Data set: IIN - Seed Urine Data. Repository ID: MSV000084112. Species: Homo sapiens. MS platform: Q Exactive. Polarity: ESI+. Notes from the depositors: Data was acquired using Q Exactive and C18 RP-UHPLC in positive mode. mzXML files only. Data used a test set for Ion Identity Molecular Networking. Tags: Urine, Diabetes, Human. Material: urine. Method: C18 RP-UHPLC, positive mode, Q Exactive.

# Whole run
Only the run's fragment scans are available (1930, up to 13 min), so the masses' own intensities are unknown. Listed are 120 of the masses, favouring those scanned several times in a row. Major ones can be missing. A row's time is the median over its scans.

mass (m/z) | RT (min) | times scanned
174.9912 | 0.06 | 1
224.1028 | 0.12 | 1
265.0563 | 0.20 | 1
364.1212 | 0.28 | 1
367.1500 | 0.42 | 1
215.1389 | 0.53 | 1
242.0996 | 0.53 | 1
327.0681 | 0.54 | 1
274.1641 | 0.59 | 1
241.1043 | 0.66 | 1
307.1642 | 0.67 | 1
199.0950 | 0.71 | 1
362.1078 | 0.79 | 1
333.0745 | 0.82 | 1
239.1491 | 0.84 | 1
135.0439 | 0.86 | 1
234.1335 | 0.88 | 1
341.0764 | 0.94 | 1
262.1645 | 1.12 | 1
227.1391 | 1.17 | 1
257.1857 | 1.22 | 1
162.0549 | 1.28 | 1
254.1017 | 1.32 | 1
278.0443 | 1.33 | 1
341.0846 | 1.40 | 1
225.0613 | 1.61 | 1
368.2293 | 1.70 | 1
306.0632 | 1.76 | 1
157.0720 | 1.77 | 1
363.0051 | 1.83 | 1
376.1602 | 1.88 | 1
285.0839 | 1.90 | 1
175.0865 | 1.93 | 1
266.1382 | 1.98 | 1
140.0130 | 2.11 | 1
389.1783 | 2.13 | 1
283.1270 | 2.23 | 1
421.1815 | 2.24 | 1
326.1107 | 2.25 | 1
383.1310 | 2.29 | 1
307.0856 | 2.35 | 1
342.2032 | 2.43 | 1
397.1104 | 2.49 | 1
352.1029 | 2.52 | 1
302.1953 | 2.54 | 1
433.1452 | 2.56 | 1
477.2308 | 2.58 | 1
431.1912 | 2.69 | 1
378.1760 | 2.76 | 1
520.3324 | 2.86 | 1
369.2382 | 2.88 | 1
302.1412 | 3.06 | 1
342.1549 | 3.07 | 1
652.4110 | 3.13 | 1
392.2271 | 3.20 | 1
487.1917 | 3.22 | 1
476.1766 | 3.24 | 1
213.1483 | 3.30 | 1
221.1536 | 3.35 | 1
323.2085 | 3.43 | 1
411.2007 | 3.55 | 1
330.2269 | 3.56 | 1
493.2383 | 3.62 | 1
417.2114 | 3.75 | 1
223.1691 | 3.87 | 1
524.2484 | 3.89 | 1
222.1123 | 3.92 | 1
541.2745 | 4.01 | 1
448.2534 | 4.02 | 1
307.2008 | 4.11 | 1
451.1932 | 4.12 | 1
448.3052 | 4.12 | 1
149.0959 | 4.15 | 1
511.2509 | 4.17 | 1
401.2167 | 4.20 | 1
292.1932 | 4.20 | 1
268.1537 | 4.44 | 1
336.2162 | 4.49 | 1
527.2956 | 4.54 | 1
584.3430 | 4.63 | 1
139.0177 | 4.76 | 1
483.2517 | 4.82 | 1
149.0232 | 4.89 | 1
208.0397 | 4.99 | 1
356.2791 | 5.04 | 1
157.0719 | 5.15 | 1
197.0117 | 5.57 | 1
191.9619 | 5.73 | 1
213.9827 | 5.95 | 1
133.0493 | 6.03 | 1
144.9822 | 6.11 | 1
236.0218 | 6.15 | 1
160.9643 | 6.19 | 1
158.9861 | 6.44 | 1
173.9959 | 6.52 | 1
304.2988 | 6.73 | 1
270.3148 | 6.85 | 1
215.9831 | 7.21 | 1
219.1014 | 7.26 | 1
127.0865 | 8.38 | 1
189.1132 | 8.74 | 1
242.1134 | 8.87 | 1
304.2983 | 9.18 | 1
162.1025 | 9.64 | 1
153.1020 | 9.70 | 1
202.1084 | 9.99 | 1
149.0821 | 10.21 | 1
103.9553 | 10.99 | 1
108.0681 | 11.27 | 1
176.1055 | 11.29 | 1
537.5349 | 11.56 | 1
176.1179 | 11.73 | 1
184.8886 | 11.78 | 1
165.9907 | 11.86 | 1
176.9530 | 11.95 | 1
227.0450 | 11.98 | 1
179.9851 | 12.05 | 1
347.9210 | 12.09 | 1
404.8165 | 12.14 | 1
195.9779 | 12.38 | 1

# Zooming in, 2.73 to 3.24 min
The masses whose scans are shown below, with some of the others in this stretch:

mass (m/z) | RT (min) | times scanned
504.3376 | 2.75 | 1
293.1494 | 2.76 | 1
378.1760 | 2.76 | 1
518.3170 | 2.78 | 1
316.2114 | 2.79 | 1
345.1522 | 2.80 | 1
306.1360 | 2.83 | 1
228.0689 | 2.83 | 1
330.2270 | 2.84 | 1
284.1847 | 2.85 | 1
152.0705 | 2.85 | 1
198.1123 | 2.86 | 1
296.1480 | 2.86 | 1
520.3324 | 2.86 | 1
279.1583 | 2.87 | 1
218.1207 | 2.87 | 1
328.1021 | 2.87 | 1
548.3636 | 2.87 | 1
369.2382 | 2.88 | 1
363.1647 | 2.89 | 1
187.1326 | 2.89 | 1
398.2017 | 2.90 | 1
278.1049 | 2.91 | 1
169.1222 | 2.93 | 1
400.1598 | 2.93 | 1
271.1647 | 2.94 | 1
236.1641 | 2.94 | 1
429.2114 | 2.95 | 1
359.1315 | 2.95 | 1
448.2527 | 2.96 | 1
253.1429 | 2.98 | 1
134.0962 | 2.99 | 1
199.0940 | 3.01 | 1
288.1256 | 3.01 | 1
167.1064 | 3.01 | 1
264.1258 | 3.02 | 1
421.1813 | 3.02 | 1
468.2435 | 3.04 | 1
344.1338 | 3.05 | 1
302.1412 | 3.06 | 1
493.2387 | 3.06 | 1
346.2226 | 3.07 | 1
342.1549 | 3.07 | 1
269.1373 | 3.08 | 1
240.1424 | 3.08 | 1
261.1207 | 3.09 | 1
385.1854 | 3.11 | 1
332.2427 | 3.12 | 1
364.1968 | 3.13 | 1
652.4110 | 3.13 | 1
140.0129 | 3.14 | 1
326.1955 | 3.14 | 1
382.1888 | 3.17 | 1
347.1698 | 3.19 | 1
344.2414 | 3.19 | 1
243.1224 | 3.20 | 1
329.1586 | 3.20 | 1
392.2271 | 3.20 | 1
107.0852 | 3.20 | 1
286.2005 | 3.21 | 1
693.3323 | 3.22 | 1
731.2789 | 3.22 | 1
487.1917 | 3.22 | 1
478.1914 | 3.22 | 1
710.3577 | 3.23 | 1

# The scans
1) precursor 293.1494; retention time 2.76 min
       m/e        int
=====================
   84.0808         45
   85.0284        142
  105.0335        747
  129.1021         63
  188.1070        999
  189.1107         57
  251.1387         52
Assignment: [M+H]+ of C15H20N2O4, probably 2-acetamido-6-benzamidohexanoic acid, CC(=O)NC(CCCCNC(=O)c1ccccc1)C(=O)O. Likely class: Benzene and substituted derivatives.
Candidates for C15H20N2O4 [M+H]+, with the chance of each: 2-acetamido-6-benzamidohexanoic acid, CC(=O)NC(CCCCNC(=O)c1ccccc1)C(=O)O (0.74); none of these (0.26)
Fragment ions: 251.1387: C13H19N2O3+ (C2H2O lost); 188.1070: C12H14NO+; 129.1021: C6H13N2O+; 105.0335: C7H5O+ benzoyl; 85.0284: C4H5O2+; 84.0808: C5H10N+

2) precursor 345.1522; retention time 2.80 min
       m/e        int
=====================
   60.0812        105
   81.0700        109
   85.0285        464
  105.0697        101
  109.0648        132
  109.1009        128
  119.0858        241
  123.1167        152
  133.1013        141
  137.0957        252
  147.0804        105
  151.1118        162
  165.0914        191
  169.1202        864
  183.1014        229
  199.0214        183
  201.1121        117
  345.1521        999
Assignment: Ion formula probably C14H26NaO8+.
Fragment ions: 345.1521: precursor; 201.1121: C10H17O4+; 199.0214: C6H8NaO6+; 183.1014: C10H15O3+; 169.1202: C8H18NaO2+; 165.0914: C10H13O2+; 151.1118: C10H15O+; 147.0804: C10H11O+; 137.0957: C9H13O+; 133.1013: C10H13+; 123.1167: C9H15+; 119.0858: C9H11+; 109.1009: C8H13+; 109.0648: C7H9O+; 105.0697: C8H9+; 85.0285: C4H5O2+; 81.0700: C6H9+

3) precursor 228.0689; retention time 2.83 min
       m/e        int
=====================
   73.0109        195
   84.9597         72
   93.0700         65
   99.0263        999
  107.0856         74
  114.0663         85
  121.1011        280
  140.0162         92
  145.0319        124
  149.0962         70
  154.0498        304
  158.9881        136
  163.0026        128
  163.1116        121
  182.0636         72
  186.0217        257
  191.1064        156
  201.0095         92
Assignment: Ion formula C10H14NO3S+; adduct and structure open. Likely class: Carboxylic acids and derivatives.
Fragment ions: 186.0217: C7H8NO3S+ (C3H6 lost); 182.0636: C9H12NOS+ (CH2O2 lost); 154.0498: C7H8NO3+ (C3H6S lost); 149.0962: C10H13O+ (HNO2S lost); 145.0319: C6H9O2S+ (C4H5NO lost); 140.0162: C6H6NOS+ (C4H8O2 lost); 121.1011: C9H13+; 107.0856: C8H11+; 99.0263: C5H7S+; 93.0700: C7H9+; 73.0109: C3H5S+

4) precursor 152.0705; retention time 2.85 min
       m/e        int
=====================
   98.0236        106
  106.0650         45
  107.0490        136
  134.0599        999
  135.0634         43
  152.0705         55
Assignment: Ion formula C8H10NO2+; adduct and structure open.
Fragment ions: 152.0705: precursor; 134.0599: C8H8NO+ (H2O lost); 107.0490: C7H7O+ (CH3NO lost); 106.0650: C7H8N+ (CH2O2 lost); 98.0236: C4H4NO2+ (C4H6 lost)

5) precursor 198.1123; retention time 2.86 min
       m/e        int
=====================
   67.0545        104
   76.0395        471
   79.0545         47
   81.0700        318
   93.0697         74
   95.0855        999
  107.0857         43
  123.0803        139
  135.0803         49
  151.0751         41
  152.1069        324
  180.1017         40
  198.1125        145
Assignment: Ion formula C10H16NO3+; adduct and structure open. Likely class: Carboxylic acids and derivatives.
Candidates for C10H15NO3 [M+H]+, with the chance of each: Octadienoylglycine, CCCC=CCCC(=O)N=CC(=O)O (0.30); none of these (0.70)
Fragment ions: 198.1125: precursor; 180.1017: C10H14NO2+ (H2O lost); 152.1069: C9H14NO+ (CH2O2 lost); 151.0751: C9H11O2+ (CH5NO lost); 135.0803: C9H11O+ (CH5NO2 lost); 123.0803: C8H11O+ (C2H5NO2 lost); 107.0857: C8H11+ (C2H5NO3 lost); 95.0855: C7H11+; 93.0697: C7H9+; 81.0700: C6H9+; 79.0545: C6H7+; 76.0395: C2H6NO2+; 67.0545: C5H7+

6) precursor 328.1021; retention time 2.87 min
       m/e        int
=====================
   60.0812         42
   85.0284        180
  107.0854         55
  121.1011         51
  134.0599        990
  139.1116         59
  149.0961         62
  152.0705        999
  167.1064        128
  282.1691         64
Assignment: Ion C14H18NO8+, likely [M+H]+ of C14H17NO8; structure open.
Candidates for C14H17NO8 [M+H]+, with the chance of each: CNc1ccccc1C(=O)OC1OC(C(=O)O)C(O)C(O)C1O (in silico) (0.19); none of these (0.81)
Fragment ions: 167.1064: C10H15O2+; 152.0705: C8H10NO2+; 149.0961: C10H13O+; 139.1116: C9H15O+; 134.0599: C8H8NO+; 121.1011: C9H13+; 107.0854: C8H11+; 85.0284: C4H5O2+; 60.0812: C3H10N+

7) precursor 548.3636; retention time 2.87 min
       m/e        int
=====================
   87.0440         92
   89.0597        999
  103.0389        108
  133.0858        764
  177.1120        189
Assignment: Ion C24H54NO12+, likely [M+NH4]+ of C24H50O12; structure open. Likely class: Organooxygen compounds.
Candidates for C24H50O12 [M+NH4]+, with the chance of each: CCOCCOCCOCCOCCOCCOCCOCCOCCOCCOCCOCCO (in silico) (0.13); none of these (0.87)
Fragment ions: 177.1120: C8H17O4+; 133.0858: C6H13O3+; 103.0389: C4H7O3+; 89.0597: C4H9O2+; 87.0440: C4H7O2+

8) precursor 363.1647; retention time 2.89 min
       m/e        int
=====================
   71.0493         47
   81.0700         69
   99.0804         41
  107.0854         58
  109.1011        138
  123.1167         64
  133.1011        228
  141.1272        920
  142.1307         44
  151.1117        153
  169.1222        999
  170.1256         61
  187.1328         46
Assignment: Ion C16H27O9+, likely [M+H]+ of C16H26O9; structure open.
Fragment ions: 187.1328: C10H19O3+; 169.1222: C10H17O2+; 151.1117: C10H15O+; 141.1272: C9H17O+; 133.1011: C10H13+; 123.1167: C9H15+; 109.1011: C8H13+; 107.0854: C8H11+; 99.0804: C6H11O+; 81.0700: C6H9+; 71.0493: C4H7O+

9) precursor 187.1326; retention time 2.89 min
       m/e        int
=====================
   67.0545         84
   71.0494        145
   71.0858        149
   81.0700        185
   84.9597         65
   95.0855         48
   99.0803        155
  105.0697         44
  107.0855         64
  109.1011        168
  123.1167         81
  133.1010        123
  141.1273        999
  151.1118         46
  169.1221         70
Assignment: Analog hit: 3-hydroxy-8-undecenoic acid | CCC=CCCCCC(O)CC(=O)O | [M+H]+ | delta -14.0157 | -CH2. (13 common, 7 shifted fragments) Formula C10H18O3, [M+H]+. The formula is firmer than the structure.
Fragment ions: 169.1221: C10H17O2+ (H2O lost); 151.1118: C10H15O+ (2 H2O lost); 141.1273: C9H17O+ (CH2O2 lost); 133.1010: C10H13+ (3 H2O lost); 123.1167: C9H15+ (CH2O2 + H2O lost); 109.1011: C8H13+ (C2H6O3 lost); 107.0855: C8H11+; 105.0697: C8H9+; 95.0855: C7H11+ (C3H8O3 lost); 81.0700: C6H9+; 71.0858: C5H11+; 71.0494: C4H7O+; 67.0545: C5H7+

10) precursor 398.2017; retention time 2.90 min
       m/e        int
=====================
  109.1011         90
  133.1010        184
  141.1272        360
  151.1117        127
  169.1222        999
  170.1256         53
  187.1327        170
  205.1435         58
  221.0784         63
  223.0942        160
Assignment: Ion C16H32NO10+, likely [M+NH4]+ of C16H28O10; structure open.
Fragment ions: 205.1435: C10H21O4+; 187.1327: C10H19O3+; 169.1222: C10H17O2+; 151.1117: C10H15O+; 141.1272: C9H17O+; 133.1010: C10H13+; 109.1011: C8H13+

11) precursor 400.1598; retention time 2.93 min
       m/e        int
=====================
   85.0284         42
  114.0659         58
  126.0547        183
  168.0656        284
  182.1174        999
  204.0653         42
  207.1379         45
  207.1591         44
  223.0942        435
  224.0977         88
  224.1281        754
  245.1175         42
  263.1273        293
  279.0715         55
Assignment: Ion C18H26NO9+, likely [M+H]+ of C18H25NO9; structure open. Likely class: Organooxygen compounds.
Fragment ions: 279.0715: C10H15O9+; 263.1273: C15H19O4+; 245.1175: C15H17O3+; 224.1281: C12H18NO3+; 207.1379: C13H19O2+; 204.0653: C11H10NO3+; 182.1174: C10H16NO2+; 168.0656: C8H10NO3+; 126.0547: C6H8NO2+; 85.0284: C4H5O2+

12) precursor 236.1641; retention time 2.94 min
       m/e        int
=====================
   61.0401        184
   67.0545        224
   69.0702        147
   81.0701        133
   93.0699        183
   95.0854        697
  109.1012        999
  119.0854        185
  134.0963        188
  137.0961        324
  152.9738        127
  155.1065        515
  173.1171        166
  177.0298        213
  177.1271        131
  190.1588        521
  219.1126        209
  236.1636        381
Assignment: Ion C14H22NO2+, likely [M+H]+ of C14H21NO2; structure open. Likely class: Carboxylic acids and derivatives.
Candidates for C14H21NO2 [M+H]+, with the chance of each: 2-(pentylamino)-3-phenylpropanoic acid, CCCCCNC(Cc1ccccc1)C(=O)O (0.35); 2-(3-methylbutylamino)-3-phenylpropanoic acid, CC(C)CCNC(Cc1ccccc1)C(=O)O (0.17); none of these (0.48)
Fragment ions: 236.1636: precursor; 190.1588: C13H20N+ (CH2O2 lost); 177.1271: C12H17O+ (C2H5NO lost); 155.1065: C9H15O2+ (C5H7N lost); 137.0961: C9H13O+ (C5H9NO lost); 134.0963: C9H12N+; 119.0854: C9H11+; 109.1012: C8H13+; 95.0854: C7H11+; 93.0699: C7H9+; 81.0701: C6H9+; 69.0702: C5H9+; 67.0545: C5H7+

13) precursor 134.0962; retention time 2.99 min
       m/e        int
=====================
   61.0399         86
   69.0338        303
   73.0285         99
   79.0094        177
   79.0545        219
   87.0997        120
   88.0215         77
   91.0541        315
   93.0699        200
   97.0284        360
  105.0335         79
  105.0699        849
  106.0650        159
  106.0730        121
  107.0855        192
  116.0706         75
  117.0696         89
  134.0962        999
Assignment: Ion formula C9H12N+; adduct and structure open. Possibly formed in the source.
Fragment ions: 134.0962: precursor; 117.0696: C9H9+ (NH3 lost); 107.0855: C8H11+ (HCN lost); 106.0650: C7H8N+ (C2H4 lost); 105.0699: C8H9+ (CH3N lost); 93.0699: C7H9+ (C2H3N lost); 91.0541: C7H7+ (C2H5N lost); 79.0545: C6H7+ (C3H5N lost)

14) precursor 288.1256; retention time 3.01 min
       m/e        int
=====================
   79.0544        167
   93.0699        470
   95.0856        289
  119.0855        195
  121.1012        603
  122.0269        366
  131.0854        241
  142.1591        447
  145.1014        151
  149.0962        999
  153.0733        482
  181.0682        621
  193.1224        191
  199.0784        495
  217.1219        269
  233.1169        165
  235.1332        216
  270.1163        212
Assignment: Ion formula C13H22NO4S+; adduct and structure open.
Fragment ions: 270.1163: C13H20NO3S+ (H2O lost); 199.0784: C10H15O2S+ (C3H7NO2 lost); 193.1224: C12H17O2+ (CH5NO2S lost); 181.0682: C10H13OS+; 153.0733: C9H13S+; 149.0962: C10H13O+; 145.1014: C11H13+; 142.1591: C9H20N+; 131.0854: C10H11+; 122.0269: C3H8NO2S+; 121.1012: C9H13+; 119.0855: C9H11+; 95.0856: C7H11+; 93.0699: C7H9+; 79.0544: C6H7+

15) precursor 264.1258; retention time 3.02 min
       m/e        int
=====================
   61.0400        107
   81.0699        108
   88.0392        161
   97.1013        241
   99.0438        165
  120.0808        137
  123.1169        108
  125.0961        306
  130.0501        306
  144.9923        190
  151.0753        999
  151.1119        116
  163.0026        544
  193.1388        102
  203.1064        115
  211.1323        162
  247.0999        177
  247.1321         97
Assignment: Ion C11H22NO4S+, likely [M+H]+ of C11H21NO4S; structure open. Likely class: Carboxylic acids and derivatives. A better scan would help confirm this.
Candidates for C11H21NO4S [M+H]+, with the chance of each: CCCCCC(CC(=O)O)SCC(N)C(=O)O (in silico) (0.12); 8-(2-amino-2-carboxyethyl)sulfanyloctanoic acid, NC(CSCCCCCCCC(=O)O)C(=O)O (0.09); none of these (0.79)
Fragment ions: 247.0999: C11H19O4S+ (NH3 lost); 151.1119: C10H15O+; 151.0753: C9H11O2+; 130.0501: C5H8NO3+; 125.0961: C8H13O+; 123.1169: C9H15+; 120.0808: C8H10N+; 99.0438: C5H7O2+; 97.1013: C7H13+; 88.0392: C3H6NO2+; 81.0699: C6H9+

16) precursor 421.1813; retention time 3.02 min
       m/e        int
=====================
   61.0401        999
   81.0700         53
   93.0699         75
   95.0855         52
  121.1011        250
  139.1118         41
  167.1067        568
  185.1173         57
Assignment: Formula candidates: C17H29N2O10+ 0.83. The first would be C17H28N2O10 as [M+H]+. If C17H29N2O10+: fragment formulas: 185.1173 C10H17O3+, 167.1067 C10H15O2+, 139.1118 C9H15O+, 121.1011 C9H13+, 95.0855 C7H11+, 93.0699 C7H9+, 81.0700 C6H9+.

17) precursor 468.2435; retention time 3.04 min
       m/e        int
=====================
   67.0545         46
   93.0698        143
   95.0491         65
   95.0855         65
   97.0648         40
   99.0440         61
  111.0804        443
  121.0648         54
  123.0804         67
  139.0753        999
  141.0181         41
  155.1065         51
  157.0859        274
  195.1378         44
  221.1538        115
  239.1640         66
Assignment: Ion C20H38NO11+, likely [M+NH4]+ of C20H34O11; structure open.
Fragment ions: 239.1640: C14H23O3+; 221.1538: C14H21O2+; 195.1378: C12H19O2+; 157.0859: C8H13O3+; 155.1065: C9H15O2+; 141.0181: C6H5O4+; 139.0753: C8H11O2+; 123.0804: C8H11O+; 121.0648: C8H9O+; 111.0804: C7H11O+; 99.0440: C5H7O2+; 97.0648: C6H9O+; 95.0855: C7H11+; 95.0491: C6H7O+; 93.0698: C7H9+; 67.0545: C5H7+

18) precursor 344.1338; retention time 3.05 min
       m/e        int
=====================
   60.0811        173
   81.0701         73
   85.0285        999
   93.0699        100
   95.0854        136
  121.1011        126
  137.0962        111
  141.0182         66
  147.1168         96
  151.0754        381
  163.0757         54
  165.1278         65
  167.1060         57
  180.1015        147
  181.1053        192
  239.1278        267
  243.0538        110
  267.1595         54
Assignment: Ion C15H22NO8+, likely [M+NH4]+ of C15H18O8; structure open. Likely class: Organooxygen compounds.
Candidates for C15H18O8 [M+NH4]+, with the chance of each: 4-vinylguaiacol glucuronide, C=Cc1ccc(OC2OC(C(=O)O)C(O)C(O)C2O)c(OC)c1 (0.22); none of these (0.78)
Fragment ions: 239.1278: C13H19O4+; 180.1015: C10H14NO2+; 167.1060: C10H15O2+; 165.1278: C11H17O+; 163.0757: C10H11O2+; 151.0754: C9H11O2+; 147.1168: C11H15+; 141.0182: C6H5O4+; 137.0962: C9H13O+; 121.1011: C9H13+; 95.0854: C7H11+; 93.0699: C7H9+; 85.0285: C4H5O2+; 81.0701: C6H9+

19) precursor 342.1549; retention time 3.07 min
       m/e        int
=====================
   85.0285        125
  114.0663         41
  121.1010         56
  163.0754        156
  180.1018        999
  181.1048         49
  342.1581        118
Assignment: Ion formula C16H24NO7+; adduct and structure open.
Fragment ions: 342.1581: precursor; 180.1018: C10H14NO2+; 163.0754: C10H11O2+; 121.1010: C9H13+; 85.0285: C4H5O2+

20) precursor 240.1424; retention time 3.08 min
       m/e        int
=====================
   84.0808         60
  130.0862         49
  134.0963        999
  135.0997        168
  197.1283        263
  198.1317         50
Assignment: Ion C12H19N2O3+, likely [M+H]+ of C12H18N2O3; structure open. Likely class: Carboxylic acids and derivatives. What was isolated is the M+1 isotope of that ion.

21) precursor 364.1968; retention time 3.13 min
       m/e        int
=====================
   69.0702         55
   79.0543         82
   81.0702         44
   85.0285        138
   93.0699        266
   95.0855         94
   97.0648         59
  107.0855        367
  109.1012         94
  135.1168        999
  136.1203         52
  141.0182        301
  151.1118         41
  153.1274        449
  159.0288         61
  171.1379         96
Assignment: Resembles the [M+NH4]+ spectrum of 2-(hydroxymethyl)-6-[4-(hydroxymethyl)-1-propan-2-ylcyclohex-3-en-1-yl]oxyoxane-3,4,5-triol (CC(C)C1(OC2OC(CO)C(O)C(O)C2O)CC=C(CO)CC1, m/z 350.2173); the precursor differs by +O -H2. (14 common, 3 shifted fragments) Likely C16H26O8, observed as [M+NH4]+. Suggests CH2 oxidized to a carbonyl. The formula is firmer than the structure.
Fragment ions: 159.0288: C6H7O5+; 153.1274: C10H17O+; 141.0182: C6H5O4+; 135.1168: C10H15+; 109.1012: C8H13+; 107.0855: C8H11+; 97.0648: C6H9O+; 95.0855: C7H11+; 93.0699: C7H9+; 85.0285: C4H5O2+; 81.0702: C6H9+; 79.0543: C6H7+

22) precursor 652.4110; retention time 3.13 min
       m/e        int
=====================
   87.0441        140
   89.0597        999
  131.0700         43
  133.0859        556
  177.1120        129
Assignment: Tentative: HO-PEG14-OH (C28H58O15, [M+NH4]+), OCCOCCOCCOCCOCCOCCOCCOCCOCCOCCOCCOCCOCCOCCO, or a close isomer.
Fragment ions: 177.1120: C8H17O4+; 133.0859: C6H13O3+; 131.0700: C6H11O3+; 89.0597: C4H9O2+; 87.0441: C4H7O2+

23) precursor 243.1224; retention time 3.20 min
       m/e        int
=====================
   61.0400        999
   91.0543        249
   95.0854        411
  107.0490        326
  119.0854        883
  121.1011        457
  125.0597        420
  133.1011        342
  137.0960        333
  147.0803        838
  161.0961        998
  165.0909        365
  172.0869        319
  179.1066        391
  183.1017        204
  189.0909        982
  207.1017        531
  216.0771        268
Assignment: Ion formula C12H19O5+; adduct and structure open.
Fragment ions: 207.1017: C12H15O3+ (2 H2O lost); 189.0909: C12H13O2+ (3 H2O lost); 183.1017: C10H15O3+ (C2H4O2 lost); 179.1066: C11H15O2+ (CH2O2 + H2O lost); 165.0909: C10H13O2+ (C2H6O3 lost); 161.0961: C11H13O+; 147.0803: C10H11O+; 137.0960: C9H13O+; 133.1011: C10H13+; 125.0597: C7H9O2+; 121.1011: C9H13+; 119.0854: C9H11+; 107.0490: C7H7O+; 95.0854: C7H11+; 91.0543: C7H7+

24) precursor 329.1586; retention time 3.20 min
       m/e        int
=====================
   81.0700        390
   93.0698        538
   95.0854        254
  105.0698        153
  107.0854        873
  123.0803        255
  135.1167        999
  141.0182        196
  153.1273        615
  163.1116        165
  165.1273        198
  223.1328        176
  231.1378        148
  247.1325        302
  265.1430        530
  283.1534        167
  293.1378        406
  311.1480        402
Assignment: Ion formula C16H25O7+; adduct and structure open.
Fragment ions: 311.1480: C16H23O6+ (H2O lost); 293.1378: C16H21O5+ (2 H2O lost); 283.1534: C15H23O5+ (CH2O2 lost); 265.1430: C15H21O4+ (CH2O2 + H2O lost); 247.1325: C15H19O3+; 231.1378: C15H19O2+; 223.1328: C13H19O3+; 165.1273: C11H17O+; 163.1116: C11H15O+; 153.1273: C10H17O+; 141.0182: C6H5O4+; 135.1167: C10H15+; 123.0803: C8H11O+; 107.0854: C8H11+; 105.0698: C8H9+; 95.0854: C7H11+; 93.0698: C7H9+; 81.0700: C6H9+

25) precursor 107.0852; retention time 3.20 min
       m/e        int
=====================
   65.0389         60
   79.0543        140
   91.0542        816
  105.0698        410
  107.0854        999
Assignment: Ion formula C8H11+; adduct and structure open.
Fragment ions: 107.0854: precursor; 91.0542: C7H7+ (CH4 lost); 79.0543: C6H7+ (C2H4 lost); 65.0389: C5H5+ (C3H6 lost)

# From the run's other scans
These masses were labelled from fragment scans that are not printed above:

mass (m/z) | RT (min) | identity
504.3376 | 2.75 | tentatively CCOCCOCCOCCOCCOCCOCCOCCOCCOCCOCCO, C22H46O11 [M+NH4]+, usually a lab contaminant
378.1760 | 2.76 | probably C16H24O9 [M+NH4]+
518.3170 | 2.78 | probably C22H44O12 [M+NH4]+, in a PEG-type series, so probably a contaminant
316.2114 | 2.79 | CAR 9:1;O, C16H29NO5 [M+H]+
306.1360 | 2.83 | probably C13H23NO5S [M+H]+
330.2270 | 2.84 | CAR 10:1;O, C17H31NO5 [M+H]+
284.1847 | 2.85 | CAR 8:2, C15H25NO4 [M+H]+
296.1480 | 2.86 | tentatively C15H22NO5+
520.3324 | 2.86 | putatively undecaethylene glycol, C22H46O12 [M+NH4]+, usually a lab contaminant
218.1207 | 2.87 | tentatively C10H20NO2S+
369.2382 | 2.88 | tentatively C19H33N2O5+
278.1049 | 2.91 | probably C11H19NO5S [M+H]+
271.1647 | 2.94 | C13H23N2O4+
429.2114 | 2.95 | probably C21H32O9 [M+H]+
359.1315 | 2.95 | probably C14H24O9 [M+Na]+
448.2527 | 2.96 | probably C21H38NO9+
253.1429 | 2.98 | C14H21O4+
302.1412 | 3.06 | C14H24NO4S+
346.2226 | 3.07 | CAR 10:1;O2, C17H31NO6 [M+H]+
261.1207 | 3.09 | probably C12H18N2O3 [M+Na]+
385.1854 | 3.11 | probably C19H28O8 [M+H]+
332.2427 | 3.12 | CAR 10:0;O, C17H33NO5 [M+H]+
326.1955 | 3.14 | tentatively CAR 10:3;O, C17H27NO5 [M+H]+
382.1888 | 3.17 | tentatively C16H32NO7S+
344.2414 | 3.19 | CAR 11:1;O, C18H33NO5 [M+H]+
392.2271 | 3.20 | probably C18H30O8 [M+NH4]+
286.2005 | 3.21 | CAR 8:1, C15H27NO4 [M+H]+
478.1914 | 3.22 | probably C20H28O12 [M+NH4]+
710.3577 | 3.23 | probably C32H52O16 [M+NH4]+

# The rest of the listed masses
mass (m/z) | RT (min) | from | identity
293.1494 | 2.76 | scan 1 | likely 2-acetamido-6-benzamidohexanoic acid, C15H20N2O4 [M+H]+
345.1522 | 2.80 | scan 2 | tentatively C14H26NaO8+
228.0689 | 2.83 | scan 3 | C10H14NO3S+
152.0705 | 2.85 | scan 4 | C8H10NO2+
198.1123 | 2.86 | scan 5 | C10H16NO3+
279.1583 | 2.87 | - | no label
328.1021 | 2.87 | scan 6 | probably C14H17NO8 [M+H]+
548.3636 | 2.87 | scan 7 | probably C24H50O12 [M+NH4]+, in a PEG-type series, so probably a contaminant
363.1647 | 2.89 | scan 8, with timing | probably [M+H-H2O]+ of the molecule that gives 398.2017 (C16H28O10)
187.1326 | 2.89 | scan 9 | probably C10H18O3 [M+H]+
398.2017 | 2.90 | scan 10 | probably C16H28O10 [M+NH4]+
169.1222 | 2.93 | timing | probably [M+H-H2O]+ of the molecule that gives 187.1326 (C10H18O3)
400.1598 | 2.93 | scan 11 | probably C18H25NO9 [M+H]+
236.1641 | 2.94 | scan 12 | probably C14H21NO2 [M+H]+
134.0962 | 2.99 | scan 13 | C9H12N+
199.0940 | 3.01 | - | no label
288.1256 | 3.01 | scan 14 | C13H22NO4S+
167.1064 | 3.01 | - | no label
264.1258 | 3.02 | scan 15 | probably C11H21NO4S [M+H]+
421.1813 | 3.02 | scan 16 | no label
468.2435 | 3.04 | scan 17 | probably C20H34O11 [M+NH4]+
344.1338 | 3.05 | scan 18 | probably C15H18O8 [M+NH4]+
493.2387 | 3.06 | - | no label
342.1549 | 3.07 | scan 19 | C16H24NO7+
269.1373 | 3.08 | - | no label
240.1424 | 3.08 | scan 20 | perhaps an isotope peak of C12H19N2O3+
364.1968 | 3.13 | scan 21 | probably C16H26O8 [M+NH4]+
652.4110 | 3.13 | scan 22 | tentatively HO-PEG14-OH or an isomer, C28H58O15 [M+NH4]+, usually a lab contaminant
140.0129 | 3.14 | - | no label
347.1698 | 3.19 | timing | probably [M+H]+ of the molecule that gives 364.1968 (C16H26O8)
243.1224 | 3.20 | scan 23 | C12H19O5+
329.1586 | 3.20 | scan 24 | C16H25O7+
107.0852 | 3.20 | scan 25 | C8H11+
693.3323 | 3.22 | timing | probably [M+H]+ of the molecule that gives 710.3577 (C32H52O16)
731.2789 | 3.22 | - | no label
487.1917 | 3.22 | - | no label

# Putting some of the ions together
- At 2.89 min, 2 masses probably come from one molecule, C10H18O3: 187.1326 [M+H]+ and 169.1222 [M+H-H2O]+.
- At 2.90 min, 2 masses probably come from one molecule, C16H28O10: 398.2017 [M+NH4]+ and 363.1647 [M+H-H2O]+.
- At 3.13 min, 2 masses probably come from one molecule, C16H26O8: 364.1968 [M+NH4]+ and 347.1698 [M+H]+.
- At 3.23 min, 2 masses probably come from one molecule, C32H52O16: 710.3577 [M+NH4]+ and 693.3323 [M+H]+.